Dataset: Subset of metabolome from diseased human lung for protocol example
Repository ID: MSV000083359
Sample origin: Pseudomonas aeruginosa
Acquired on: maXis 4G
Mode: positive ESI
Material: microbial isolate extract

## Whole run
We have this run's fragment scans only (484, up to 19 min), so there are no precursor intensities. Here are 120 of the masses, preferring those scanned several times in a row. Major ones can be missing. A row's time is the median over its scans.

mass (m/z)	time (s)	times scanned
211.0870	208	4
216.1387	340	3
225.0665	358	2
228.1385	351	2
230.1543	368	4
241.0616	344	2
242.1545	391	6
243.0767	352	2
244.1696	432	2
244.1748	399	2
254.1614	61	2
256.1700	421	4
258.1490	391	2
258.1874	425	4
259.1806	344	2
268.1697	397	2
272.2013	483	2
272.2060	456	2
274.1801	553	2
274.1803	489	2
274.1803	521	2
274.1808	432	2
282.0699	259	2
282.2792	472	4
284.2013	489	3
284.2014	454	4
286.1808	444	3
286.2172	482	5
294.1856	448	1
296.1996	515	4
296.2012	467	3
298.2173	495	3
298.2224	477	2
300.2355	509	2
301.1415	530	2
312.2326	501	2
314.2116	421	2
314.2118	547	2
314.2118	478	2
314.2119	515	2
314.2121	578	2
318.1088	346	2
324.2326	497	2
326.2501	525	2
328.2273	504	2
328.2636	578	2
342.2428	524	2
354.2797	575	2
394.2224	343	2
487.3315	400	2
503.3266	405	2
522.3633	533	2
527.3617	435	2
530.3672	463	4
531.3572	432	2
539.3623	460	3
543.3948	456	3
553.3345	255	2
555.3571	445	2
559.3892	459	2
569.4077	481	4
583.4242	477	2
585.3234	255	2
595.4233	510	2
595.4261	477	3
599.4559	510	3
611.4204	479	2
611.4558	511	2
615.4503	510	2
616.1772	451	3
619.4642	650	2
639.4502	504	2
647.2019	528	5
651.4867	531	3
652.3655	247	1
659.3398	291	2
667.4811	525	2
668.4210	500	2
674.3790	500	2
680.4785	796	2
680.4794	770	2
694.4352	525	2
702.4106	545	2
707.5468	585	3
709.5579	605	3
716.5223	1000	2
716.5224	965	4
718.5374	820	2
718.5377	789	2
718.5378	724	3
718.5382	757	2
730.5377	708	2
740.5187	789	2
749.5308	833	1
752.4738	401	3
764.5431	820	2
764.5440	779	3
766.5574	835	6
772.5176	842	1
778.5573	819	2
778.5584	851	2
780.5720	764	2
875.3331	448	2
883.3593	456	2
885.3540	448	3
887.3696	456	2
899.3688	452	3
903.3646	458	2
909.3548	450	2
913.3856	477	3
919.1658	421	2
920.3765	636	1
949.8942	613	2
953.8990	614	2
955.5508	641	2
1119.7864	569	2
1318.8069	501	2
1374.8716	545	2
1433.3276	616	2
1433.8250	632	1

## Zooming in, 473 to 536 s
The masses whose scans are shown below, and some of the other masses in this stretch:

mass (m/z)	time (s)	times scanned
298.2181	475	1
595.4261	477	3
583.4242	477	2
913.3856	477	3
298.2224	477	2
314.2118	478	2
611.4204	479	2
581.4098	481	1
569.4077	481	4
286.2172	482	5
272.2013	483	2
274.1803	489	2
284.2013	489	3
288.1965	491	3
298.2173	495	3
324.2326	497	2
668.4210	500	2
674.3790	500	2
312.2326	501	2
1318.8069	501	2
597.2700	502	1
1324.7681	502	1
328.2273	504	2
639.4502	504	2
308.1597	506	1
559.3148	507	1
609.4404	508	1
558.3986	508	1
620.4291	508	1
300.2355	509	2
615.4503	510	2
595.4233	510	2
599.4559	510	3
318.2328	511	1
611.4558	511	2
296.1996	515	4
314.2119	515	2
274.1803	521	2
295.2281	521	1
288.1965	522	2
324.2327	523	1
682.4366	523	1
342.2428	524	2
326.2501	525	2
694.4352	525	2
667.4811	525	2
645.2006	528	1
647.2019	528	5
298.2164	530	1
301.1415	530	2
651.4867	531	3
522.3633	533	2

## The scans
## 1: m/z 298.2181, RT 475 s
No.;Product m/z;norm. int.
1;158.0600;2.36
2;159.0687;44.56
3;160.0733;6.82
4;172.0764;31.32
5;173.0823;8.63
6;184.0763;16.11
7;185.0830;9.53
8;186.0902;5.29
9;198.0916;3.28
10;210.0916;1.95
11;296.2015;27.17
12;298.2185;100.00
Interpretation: Candidate ion formulas, none certain: C20H28NO+, score 0.85. The first would be C20H27NO as [M+H]+.

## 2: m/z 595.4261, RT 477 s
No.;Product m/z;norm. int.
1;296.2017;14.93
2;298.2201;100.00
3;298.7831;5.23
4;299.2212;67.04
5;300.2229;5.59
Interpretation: The ion is C40H55N2O2+. This ion alone may not settle the call. Much of the strong signal is not assigned to this ion.

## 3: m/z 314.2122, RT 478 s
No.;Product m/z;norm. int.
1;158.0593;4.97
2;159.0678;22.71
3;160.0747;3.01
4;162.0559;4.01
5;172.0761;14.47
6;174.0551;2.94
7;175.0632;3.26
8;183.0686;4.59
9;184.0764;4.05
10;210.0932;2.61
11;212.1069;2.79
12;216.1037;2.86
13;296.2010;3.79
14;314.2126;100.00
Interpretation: Assigned product ions: 184.0764 C12H10NO+, 172.0761 C11H10NO+, 158.0593 C10H8NO+. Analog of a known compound (CCCCCC=CCc1c(C)c(O)c2ccccc2[n+]1[O-]); mass difference +28.0313, +C2H4. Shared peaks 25, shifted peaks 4. Formula C20H27NO2, [M+H]+. Treat the relationship as a lead only.

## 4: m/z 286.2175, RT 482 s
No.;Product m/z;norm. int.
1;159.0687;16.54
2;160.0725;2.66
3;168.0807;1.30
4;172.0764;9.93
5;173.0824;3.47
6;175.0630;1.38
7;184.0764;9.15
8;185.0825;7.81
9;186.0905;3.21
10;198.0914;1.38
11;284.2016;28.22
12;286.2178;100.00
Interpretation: Fragment formulas: 186.0905 C12H12NO+, 172.0764 C11H10NO+. Precursor ion composition C19H28NO+; no structure assigned.

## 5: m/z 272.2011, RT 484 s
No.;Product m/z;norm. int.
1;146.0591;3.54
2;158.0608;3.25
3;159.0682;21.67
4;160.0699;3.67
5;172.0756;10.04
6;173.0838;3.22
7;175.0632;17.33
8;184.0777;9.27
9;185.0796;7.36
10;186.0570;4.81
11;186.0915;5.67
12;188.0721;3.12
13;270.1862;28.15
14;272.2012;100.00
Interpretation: Likely calcium adduct ion: CaC14H32O2+. Estimated probability 0.66.

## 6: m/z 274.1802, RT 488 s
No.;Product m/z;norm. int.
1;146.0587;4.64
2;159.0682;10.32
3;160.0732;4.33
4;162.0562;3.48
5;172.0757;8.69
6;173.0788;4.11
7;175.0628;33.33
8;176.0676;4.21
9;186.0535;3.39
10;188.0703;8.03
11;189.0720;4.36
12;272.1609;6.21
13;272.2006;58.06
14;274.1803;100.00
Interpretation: Tentative composition C17H24NO2+. The call may need more than this one scan.

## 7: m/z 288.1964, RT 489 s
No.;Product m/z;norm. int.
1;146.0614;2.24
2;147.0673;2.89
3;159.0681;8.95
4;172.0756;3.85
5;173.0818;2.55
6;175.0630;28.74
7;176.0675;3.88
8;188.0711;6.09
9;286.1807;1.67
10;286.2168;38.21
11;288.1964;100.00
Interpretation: Assigned product ions: 188.0711 C11H10NO2+, 172.0756 C11H10NO+. The ion is C18H26NO2+. Estimated probability 1.00. Class: Quinolines and derivatives.

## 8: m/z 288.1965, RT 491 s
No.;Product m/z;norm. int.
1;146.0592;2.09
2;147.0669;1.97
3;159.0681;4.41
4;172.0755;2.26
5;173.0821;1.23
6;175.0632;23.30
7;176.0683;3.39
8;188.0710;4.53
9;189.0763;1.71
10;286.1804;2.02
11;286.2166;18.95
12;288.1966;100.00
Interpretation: Assigned ions: 188.0710 C11H10NO2+, 172.0755 C11H10NO+, 146.0592 C9H8NO+. The ion is C18H26NO2+. Estimated probability 1.00. Class: Quinolines and derivatives.

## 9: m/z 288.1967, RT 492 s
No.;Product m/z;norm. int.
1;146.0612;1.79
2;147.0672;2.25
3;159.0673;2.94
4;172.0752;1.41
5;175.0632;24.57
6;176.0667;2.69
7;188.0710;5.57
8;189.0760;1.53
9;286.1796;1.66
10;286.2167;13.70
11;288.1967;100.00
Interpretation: The ion is C18H26NO2+. Estimated probability 1.00. Class: Quinolines and derivatives.

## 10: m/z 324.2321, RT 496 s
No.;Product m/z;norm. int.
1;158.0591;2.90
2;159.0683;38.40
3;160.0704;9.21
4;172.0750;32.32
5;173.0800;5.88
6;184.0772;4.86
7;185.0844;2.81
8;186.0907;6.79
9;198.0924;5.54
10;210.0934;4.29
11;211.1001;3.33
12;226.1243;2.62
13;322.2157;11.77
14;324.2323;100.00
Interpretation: Fragment formulas: 198.0924 C13H12NO+, 186.0907 C12H12NO+, 172.0750 C11H10NO+. The ion is C22H30NO+. Estimated probability 1.00. Class: Quinolines and derivatives.

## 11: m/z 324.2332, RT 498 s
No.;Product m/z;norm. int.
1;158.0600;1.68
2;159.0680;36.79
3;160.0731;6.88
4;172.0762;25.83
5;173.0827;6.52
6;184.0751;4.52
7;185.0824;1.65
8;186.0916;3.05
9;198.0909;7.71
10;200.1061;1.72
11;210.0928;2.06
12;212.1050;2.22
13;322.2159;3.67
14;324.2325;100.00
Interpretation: Tentative composition C22H30NO+. Estimated probability 0.67.

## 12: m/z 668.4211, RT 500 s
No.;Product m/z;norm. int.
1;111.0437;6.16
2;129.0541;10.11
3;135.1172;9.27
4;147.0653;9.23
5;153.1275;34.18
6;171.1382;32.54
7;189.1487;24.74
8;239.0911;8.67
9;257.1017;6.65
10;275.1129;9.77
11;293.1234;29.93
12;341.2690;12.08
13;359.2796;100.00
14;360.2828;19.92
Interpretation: [M+NH4]+ of C32H58O13; a weak lead is Rha-Rha-C10-C10, CCCCCCCC(CC(=O)O)OC(=O)CC(CCCCCCC)OC1OC(C)C(O)C(O)C1OC1OC(C)C(O)C(O)C1O or something close to it. Estimated probability 0.51.
Candidates for C32H58O13 [M+NH4]+, with the chance of each:
  Rha-Rha-C10-C10, CCCCCCCC(CC(=O)O)OC(=O)CC(CCCCCCC)OC1OC(C)C(O)C(O)C1OC1OC(C)C(O)C(O)C1O, p=29%
  CCCCCCCC(CC(=O)O)OC(=O)CC(CCCCCCC)OC1OC(C)C(O)C(OC2OC(C)C(O)C(O)C2O)C1O, p=5%
  CCCCCCCC(CC(=O)O)OC(=O)CC(CCCCCCC)OC1(OC2OC(C)C(O)C(O)C2O)COC(C)C(O)C1O, p=3%
  none of these, p=63%

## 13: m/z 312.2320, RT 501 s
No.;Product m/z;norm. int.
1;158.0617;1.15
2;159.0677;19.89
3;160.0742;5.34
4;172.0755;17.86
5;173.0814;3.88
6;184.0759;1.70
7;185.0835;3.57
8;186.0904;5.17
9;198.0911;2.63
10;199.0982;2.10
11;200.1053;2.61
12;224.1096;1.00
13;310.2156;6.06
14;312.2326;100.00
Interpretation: The ion is C21H30NO+. Estimated probability 1.00. Class: Quinolines and derivatives.

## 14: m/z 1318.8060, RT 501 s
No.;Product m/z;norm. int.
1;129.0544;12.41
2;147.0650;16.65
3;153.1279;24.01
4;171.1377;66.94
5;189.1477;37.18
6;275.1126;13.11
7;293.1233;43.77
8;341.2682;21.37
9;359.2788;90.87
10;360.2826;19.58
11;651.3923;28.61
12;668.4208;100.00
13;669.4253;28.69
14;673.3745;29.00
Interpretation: Comes out with scan 12, and the two masses fit one molecule, C32H58O13, as [M+NH4]+ there and [2M+NH4]+ here. That would make the ion C64H120NO26+.

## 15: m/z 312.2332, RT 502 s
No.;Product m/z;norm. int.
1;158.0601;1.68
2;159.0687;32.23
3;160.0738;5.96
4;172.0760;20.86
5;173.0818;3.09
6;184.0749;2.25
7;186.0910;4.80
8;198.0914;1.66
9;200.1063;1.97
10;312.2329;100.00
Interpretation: Assigned product ions: 200.1063 C13H14NO+, 198.0914 C13H12NO+, 186.0910 C12H12NO+, 184.0749 C12H10NO+, 172.0760 C11H10NO+, 158.0601 C10H8NO+. The ion is C21H30NO+. Estimated probability 1.00. Class: Quinolines and derivatives.

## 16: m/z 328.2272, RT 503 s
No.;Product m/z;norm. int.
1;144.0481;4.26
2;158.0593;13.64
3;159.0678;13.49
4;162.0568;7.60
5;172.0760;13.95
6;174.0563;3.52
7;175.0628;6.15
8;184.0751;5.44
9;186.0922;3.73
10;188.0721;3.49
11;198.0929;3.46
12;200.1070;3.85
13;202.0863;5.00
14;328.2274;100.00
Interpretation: Candidate ion formulas, none certain: C21H30NO2+, score 0.72. The first would be C21H29NO2 as [M+H]+. If C21H30NO2+: assigned product ions: 202.0863 C12H12NO2+, 200.1070 C13H14NO+, 186.0922 C12H12NO+, 184.0751 C12H10NO+, 172.0760 C11H10NO+, 158.0593 C10H8NO+.

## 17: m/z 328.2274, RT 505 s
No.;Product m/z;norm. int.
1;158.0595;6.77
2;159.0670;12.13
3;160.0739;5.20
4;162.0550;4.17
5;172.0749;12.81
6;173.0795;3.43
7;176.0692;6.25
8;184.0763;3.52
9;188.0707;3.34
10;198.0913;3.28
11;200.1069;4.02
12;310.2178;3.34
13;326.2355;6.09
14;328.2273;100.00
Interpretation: Likely formula C21H29NO2 ([M+H]+, ion C21H30NO2+). Estimated probability 0.95. Class: Quinolines and derivatives.
Candidates for C21H29NO2 [M+H]+, with the chance of each:
  CCCCCCC=CCCCCc1cc(O)c2ccccc2[n+]1[O-] (in silico), p=13%
  1-hydroxy-3-methyl-2-[(E)-undec-2-enyl]quinolin-4-one, CCCCCCCCC=CCc1c(C)c(=O)c2ccccc2n1O, p=8%
  none of these, p=79%

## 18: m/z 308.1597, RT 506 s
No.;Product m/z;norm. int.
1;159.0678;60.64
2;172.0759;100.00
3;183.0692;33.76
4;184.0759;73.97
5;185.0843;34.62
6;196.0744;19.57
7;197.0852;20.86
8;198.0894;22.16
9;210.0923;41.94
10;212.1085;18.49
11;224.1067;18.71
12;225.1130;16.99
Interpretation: Candidate ion formulas, none certain: C15H22N3O4+, score 0.16.

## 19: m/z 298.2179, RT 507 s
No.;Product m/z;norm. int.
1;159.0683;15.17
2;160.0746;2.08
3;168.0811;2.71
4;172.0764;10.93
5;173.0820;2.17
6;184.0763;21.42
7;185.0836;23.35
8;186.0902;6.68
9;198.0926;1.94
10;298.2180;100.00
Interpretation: Candidate ion formulas, none certain: C20H28NO+, score 0.92. The first would be C20H27NO as [M+H]+.

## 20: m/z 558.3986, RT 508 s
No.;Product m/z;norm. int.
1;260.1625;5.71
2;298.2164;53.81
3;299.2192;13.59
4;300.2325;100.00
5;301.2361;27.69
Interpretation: Candidate ion formulas, none certain: C28H57NNaO8+, score 0.25.

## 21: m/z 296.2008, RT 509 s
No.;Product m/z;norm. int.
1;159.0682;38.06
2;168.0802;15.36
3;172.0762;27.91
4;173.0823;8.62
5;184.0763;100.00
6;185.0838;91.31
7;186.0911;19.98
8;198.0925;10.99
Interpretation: Precursor ion composition C20H26NO+; no structure assigned.

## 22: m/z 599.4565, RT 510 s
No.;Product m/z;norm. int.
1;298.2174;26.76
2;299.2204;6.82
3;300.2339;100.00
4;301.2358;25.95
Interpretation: Tentative composition C40H59N2O2+. Estimated probability 0.78.

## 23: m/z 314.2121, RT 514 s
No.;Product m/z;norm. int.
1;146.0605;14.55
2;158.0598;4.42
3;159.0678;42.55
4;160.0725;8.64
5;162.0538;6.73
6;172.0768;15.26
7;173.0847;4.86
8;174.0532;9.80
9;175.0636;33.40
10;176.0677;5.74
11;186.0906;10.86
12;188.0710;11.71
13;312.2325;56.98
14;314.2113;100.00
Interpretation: Likely formula C20H27NO2 ([M+H]+, ion C20H28NO2+). Estimated probability 0.89. Class: Quinolines and derivatives.
Candidates for C20H27NO2 [M+H]+, with the chance of each:
  1-hydroxy-2-[(Z)-undec-4-enyl]quinolin-4-one, CCCCCCC=CCCCc1cc(=O)c2ccccc2n1O, p=19%
  1-methoxy-3-methyl-2-[(E)-non-2-enyl]quinolin-4-one, CCCCCCC=CCc1c(C)c(=O)c2ccccc2n1OC, p=4%
  none of these, p=77%

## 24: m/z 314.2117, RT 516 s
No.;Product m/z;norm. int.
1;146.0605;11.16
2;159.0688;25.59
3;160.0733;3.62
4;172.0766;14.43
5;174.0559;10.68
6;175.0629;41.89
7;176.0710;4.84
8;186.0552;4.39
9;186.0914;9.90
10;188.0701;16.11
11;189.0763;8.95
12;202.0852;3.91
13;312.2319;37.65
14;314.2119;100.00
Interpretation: Assigned product ions: 188.0701 C11H10NO2+, 172.0766 C11H10NO+. Likely formula C20H27NO2 ([M+H]+, ion C20H28NO2+). Estimated probability 0.90. Class: Quinolines and derivatives.
Candidates for C20H27NO2 [M+H]+, with the chance of each:
  1-hydroxy-2-[(Z)-undec-4-enyl]quinolin-4-one, CCCCCCC=CCCCc1cc(=O)c2ccccc2n1O, p=19%
  1-methoxy-3-methyl-2-[(E)-non-2-enyl]quinolin-4-one, CCCCCCC=CCc1c(C)c(=O)c2ccccc2n1OC, p=4%
  none of these, p=77%

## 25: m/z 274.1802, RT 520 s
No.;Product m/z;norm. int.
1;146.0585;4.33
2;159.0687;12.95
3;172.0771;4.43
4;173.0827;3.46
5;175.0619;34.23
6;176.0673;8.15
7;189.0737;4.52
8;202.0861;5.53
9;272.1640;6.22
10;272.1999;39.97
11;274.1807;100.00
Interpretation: Likely formula C17H23NO2 ([M+H]+, ion C17H24NO2+).

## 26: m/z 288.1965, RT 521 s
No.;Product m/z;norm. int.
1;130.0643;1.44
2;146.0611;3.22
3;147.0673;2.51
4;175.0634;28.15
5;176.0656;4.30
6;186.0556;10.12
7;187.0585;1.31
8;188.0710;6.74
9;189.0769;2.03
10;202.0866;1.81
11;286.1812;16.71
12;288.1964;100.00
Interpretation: Assigned ions: 188.0710 C11H10NO2+, 146.0611 C9H8NO+. The ion is C18H26NO2+. Estimated probability 1.00. Class: Quinolines and derivatives.

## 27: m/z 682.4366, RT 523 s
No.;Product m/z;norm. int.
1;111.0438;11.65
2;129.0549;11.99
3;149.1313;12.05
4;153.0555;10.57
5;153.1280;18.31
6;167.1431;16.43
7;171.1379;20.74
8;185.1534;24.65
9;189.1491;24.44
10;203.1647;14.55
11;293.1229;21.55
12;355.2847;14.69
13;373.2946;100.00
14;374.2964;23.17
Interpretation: Peaks explained: 373.2946 C21H41O5+, 293.1229 C12H21O8+, 189.1491 C10H21O3+, 185.1534 C11H21O2+, 171.1379 C10H19O2+, 153.1280 C10H17O+. Tentative composition C33H64NO13+. Estimated probability 0.64.

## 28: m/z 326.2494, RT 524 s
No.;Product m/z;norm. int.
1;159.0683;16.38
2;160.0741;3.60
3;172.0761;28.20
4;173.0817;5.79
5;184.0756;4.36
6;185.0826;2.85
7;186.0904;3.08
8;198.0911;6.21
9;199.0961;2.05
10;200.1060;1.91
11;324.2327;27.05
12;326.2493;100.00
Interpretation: Assigned product ions: 198.0911 C13H12NO+, 184.0756 C12H10NO+, 172.0761 C11H10NO+. Likely formula C22H31NO ([M+H]+, ion C22H32NO+). Estimated probability 0.96. Class: Quinolines and derivatives.

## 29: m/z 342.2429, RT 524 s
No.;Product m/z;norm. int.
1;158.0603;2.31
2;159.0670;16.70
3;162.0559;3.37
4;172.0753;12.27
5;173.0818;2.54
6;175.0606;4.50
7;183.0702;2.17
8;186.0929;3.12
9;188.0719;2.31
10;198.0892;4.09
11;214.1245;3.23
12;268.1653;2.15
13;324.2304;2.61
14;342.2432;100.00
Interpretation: Assigned product ions: 324.2304 C22H30NO+, 188.0719 C11H10NO2+, 172.0753 C11H10NO+, 162.0559 C9H8NO2+, 158.0603 C10H8NO+. Likely formula C22H31NO2 ([M+H]+, ion C22H32NO2+). Estimated probability 0.96. Class: Quinolines and derivatives.

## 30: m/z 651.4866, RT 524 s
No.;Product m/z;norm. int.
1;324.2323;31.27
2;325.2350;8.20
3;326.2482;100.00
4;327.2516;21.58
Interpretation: Peaks explained: 326.2482 C22H32NO+, 324.2323 C22H30NO+. The ion is C44H63N2O2+. Estimated probability 0.97. Class: Quinolines and derivatives.

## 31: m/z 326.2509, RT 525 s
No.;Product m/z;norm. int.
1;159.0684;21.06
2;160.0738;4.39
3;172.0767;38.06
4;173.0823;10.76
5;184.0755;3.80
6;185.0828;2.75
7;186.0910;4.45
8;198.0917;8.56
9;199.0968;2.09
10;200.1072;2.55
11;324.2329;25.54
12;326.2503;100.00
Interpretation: Assigned product ions: 198.0917 C13H12NO+, 172.0767 C11H10NO+. Likely formula C22H31NO ([M+H]+, ion C22H32NO+). Estimated probability 0.96. Class: Quinolines and derivatives.

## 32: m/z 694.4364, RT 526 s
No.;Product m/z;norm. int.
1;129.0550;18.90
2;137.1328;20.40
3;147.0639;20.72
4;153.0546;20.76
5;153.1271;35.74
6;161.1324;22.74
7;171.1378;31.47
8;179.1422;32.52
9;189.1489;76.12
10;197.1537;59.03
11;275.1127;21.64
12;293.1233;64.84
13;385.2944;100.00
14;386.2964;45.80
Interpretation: [M+NH4]+ of C34H60O13; a weak lead is CCCCCCC=CCC(CC(=O)O)OC(=O)CC(CCCCCCC)OC1OC(C)C(O)C(O)C1OC1OC(C)C(O)C(O)C1O or something close to it. Estimated probability 0.52. Class: Fatty Acyls.
Candidates for C34H60O13 [M+NH4]+, with the chance of each:
  CCCCCCC=CCC(CC(=O)O)OC(=O)CC(CCCCCCC)OC1OC(C)C(O)C(O)C1OC1OC(C)C(O)C(O)C1O, p=40%
  CCCCCC=CCCC(CC(=O)OC(CCCCCCC)CC(=O)O)OC1OC(C)C(O)C(O)C1OC1OC(C)C(O)C(O)C1O, p=14%
  none of these, p=46%

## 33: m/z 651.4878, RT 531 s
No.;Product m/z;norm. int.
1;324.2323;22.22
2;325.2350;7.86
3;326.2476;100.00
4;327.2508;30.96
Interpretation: The ion is C44H63N2O2+. Estimated probability 0.97. Class: Quinolines and derivatives.

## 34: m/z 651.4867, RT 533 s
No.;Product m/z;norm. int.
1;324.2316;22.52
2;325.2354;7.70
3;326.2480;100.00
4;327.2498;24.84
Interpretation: The ion is C44H63N2O2+. Estimated probability 0.97. Class: Quinolines and derivatives.

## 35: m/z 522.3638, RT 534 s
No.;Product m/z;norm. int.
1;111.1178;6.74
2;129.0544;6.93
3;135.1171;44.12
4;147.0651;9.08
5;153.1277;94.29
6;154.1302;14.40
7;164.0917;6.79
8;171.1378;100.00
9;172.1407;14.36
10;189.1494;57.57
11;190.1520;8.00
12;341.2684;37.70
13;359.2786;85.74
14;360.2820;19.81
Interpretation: Likely formula C26H48O9 ([M+NH4]+, ion C26H52NO9+). Estimated probability 1.00. Class: Fatty Acyls.

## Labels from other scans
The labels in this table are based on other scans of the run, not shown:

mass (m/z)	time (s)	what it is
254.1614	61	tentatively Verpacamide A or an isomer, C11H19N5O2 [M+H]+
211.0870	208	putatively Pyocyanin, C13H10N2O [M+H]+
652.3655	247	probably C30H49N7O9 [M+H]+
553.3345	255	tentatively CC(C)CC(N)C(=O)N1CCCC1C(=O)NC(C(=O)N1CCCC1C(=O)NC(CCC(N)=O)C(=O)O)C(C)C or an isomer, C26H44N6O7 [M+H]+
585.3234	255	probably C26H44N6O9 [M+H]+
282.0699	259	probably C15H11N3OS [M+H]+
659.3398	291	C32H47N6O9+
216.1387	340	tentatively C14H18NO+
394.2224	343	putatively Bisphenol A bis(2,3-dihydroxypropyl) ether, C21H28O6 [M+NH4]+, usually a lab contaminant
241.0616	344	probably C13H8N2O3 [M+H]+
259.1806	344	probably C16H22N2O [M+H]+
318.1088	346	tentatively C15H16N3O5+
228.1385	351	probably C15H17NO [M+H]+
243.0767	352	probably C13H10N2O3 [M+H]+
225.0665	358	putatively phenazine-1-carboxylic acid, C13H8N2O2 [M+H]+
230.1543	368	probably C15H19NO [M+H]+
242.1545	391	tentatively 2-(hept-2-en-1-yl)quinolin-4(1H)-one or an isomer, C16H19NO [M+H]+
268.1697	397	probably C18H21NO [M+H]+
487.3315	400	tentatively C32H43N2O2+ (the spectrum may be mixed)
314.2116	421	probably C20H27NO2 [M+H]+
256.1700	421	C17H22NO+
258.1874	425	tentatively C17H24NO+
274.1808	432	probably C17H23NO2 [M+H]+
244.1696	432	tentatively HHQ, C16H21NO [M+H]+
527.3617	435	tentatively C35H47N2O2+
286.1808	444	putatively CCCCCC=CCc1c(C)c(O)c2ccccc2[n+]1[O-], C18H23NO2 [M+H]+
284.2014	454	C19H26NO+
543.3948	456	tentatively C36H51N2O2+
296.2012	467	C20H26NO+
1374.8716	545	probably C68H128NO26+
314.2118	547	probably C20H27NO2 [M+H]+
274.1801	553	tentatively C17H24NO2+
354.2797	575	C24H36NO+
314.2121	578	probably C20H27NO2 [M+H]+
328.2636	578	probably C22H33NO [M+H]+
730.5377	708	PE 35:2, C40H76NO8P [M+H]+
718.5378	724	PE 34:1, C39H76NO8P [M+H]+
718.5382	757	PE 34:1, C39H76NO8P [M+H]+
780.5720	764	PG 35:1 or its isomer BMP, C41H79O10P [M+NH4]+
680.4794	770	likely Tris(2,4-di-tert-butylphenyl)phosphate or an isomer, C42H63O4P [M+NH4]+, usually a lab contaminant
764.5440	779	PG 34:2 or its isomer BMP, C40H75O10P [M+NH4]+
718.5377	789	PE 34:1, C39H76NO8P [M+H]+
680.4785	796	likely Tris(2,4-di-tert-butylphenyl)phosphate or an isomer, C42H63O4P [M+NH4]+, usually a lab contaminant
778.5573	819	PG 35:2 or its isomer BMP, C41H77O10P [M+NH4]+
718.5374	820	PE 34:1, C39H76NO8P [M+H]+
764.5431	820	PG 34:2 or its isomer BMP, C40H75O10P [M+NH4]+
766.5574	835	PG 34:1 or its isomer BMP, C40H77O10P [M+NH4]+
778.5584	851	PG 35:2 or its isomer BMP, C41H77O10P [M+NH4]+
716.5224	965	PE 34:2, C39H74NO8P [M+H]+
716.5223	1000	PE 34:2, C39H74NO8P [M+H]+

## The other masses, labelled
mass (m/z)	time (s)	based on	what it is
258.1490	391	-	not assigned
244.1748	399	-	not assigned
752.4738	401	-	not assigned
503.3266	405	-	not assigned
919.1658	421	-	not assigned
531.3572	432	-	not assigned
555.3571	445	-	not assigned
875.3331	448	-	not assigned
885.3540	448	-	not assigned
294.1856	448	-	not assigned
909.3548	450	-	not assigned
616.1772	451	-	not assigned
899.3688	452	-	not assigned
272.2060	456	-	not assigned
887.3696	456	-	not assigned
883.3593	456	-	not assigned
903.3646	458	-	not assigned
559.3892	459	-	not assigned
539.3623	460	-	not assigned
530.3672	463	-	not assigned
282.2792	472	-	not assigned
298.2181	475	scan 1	not assigned
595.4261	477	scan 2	probably C40H55N2O2+ (the spectrum may be mixed)
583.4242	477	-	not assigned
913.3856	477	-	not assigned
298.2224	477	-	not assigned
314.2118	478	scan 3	probably C20H27NO2 [M+H]+
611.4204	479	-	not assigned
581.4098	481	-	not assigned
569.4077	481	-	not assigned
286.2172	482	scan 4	C19H28NO+
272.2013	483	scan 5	probably a calcium adduct ion
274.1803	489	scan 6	tentatively C17H24NO2+
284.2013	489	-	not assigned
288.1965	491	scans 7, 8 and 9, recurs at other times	C18H26NO2+ (perhaps background, or a peak's tail)
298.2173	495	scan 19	not assigned
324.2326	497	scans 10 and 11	C22H30NO+
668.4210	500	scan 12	tentatively Rha-Rha-C10-C10 or an isomer, C32H58O13 [M+NH4]+
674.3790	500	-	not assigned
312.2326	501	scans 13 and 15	C21H30NO+
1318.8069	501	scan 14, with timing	probably [2M+NH4]+ of the molecule that gives 668.4210 (tentatively Rha-Rha-C10-C10 or an isomer)
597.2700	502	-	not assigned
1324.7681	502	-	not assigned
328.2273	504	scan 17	probably C21H29NO2 [M+H]+
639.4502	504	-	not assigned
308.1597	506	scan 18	not assigned
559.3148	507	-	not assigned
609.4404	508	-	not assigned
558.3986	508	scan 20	not assigned
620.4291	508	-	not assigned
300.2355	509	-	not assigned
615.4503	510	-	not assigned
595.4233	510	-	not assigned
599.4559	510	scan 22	tentatively C40H59N2O2+
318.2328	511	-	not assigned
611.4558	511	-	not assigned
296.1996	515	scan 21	C20H26NO+
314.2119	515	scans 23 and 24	probably C20H27NO2 [M+H]+
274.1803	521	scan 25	probably C17H23NO2 [M+H]+
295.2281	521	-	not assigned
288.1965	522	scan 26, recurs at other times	C18H26NO2+ (perhaps background, or a peak's tail)
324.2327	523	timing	probably [M+H-H2O]+ of the molecule that gives 342.2428 (C22H31NO2)
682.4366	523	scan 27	tentatively C33H64NO13+
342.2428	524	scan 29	probably C22H31NO2 [M+H]+
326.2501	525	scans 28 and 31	probably C22H31NO [M+H]+
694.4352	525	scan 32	tentatively CCCCCCC=CCC(CC(=O)O)OC(=O)CC(CCCCCCC)OC1OC(C)C(O)C(O)C1OC1OC(C)C(O)C(O)C1O or an isomer, C34H60O13 [M+NH4]+
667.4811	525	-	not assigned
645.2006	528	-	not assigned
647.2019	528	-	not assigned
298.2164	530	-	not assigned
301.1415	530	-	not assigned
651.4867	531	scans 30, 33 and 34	C44H63N2O2+
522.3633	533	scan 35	probably C26H48O9 [M+NH4]+
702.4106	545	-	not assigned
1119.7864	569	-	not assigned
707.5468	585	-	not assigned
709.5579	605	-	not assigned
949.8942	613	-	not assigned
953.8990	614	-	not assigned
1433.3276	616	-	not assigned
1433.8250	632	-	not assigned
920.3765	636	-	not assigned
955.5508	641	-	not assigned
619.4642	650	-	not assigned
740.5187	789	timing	probably [M+Na]+ of the molecule that gives 718.5377 (PE 34:1)
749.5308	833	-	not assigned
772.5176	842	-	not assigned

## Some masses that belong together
- At 500 s, 2 masses probably come from one molecule, tentatively Rha-Rha-C10-C10 or an isomer (C32H58O13): 668.4210 [M+NH4]+ and 1318.8069 [2M+NH4]+.
- At 524 s, 2 masses probably come from one molecule, C22H31NO2: 342.2428 [M+H]+ and 324.2327 [M+H-H2O]+.
- At 789 s, 2 masses probably come from one molecule, PE 34:1 (C39H76NO8P): 718.5377 [M+H]+ and 740.5187 [M+Na]+.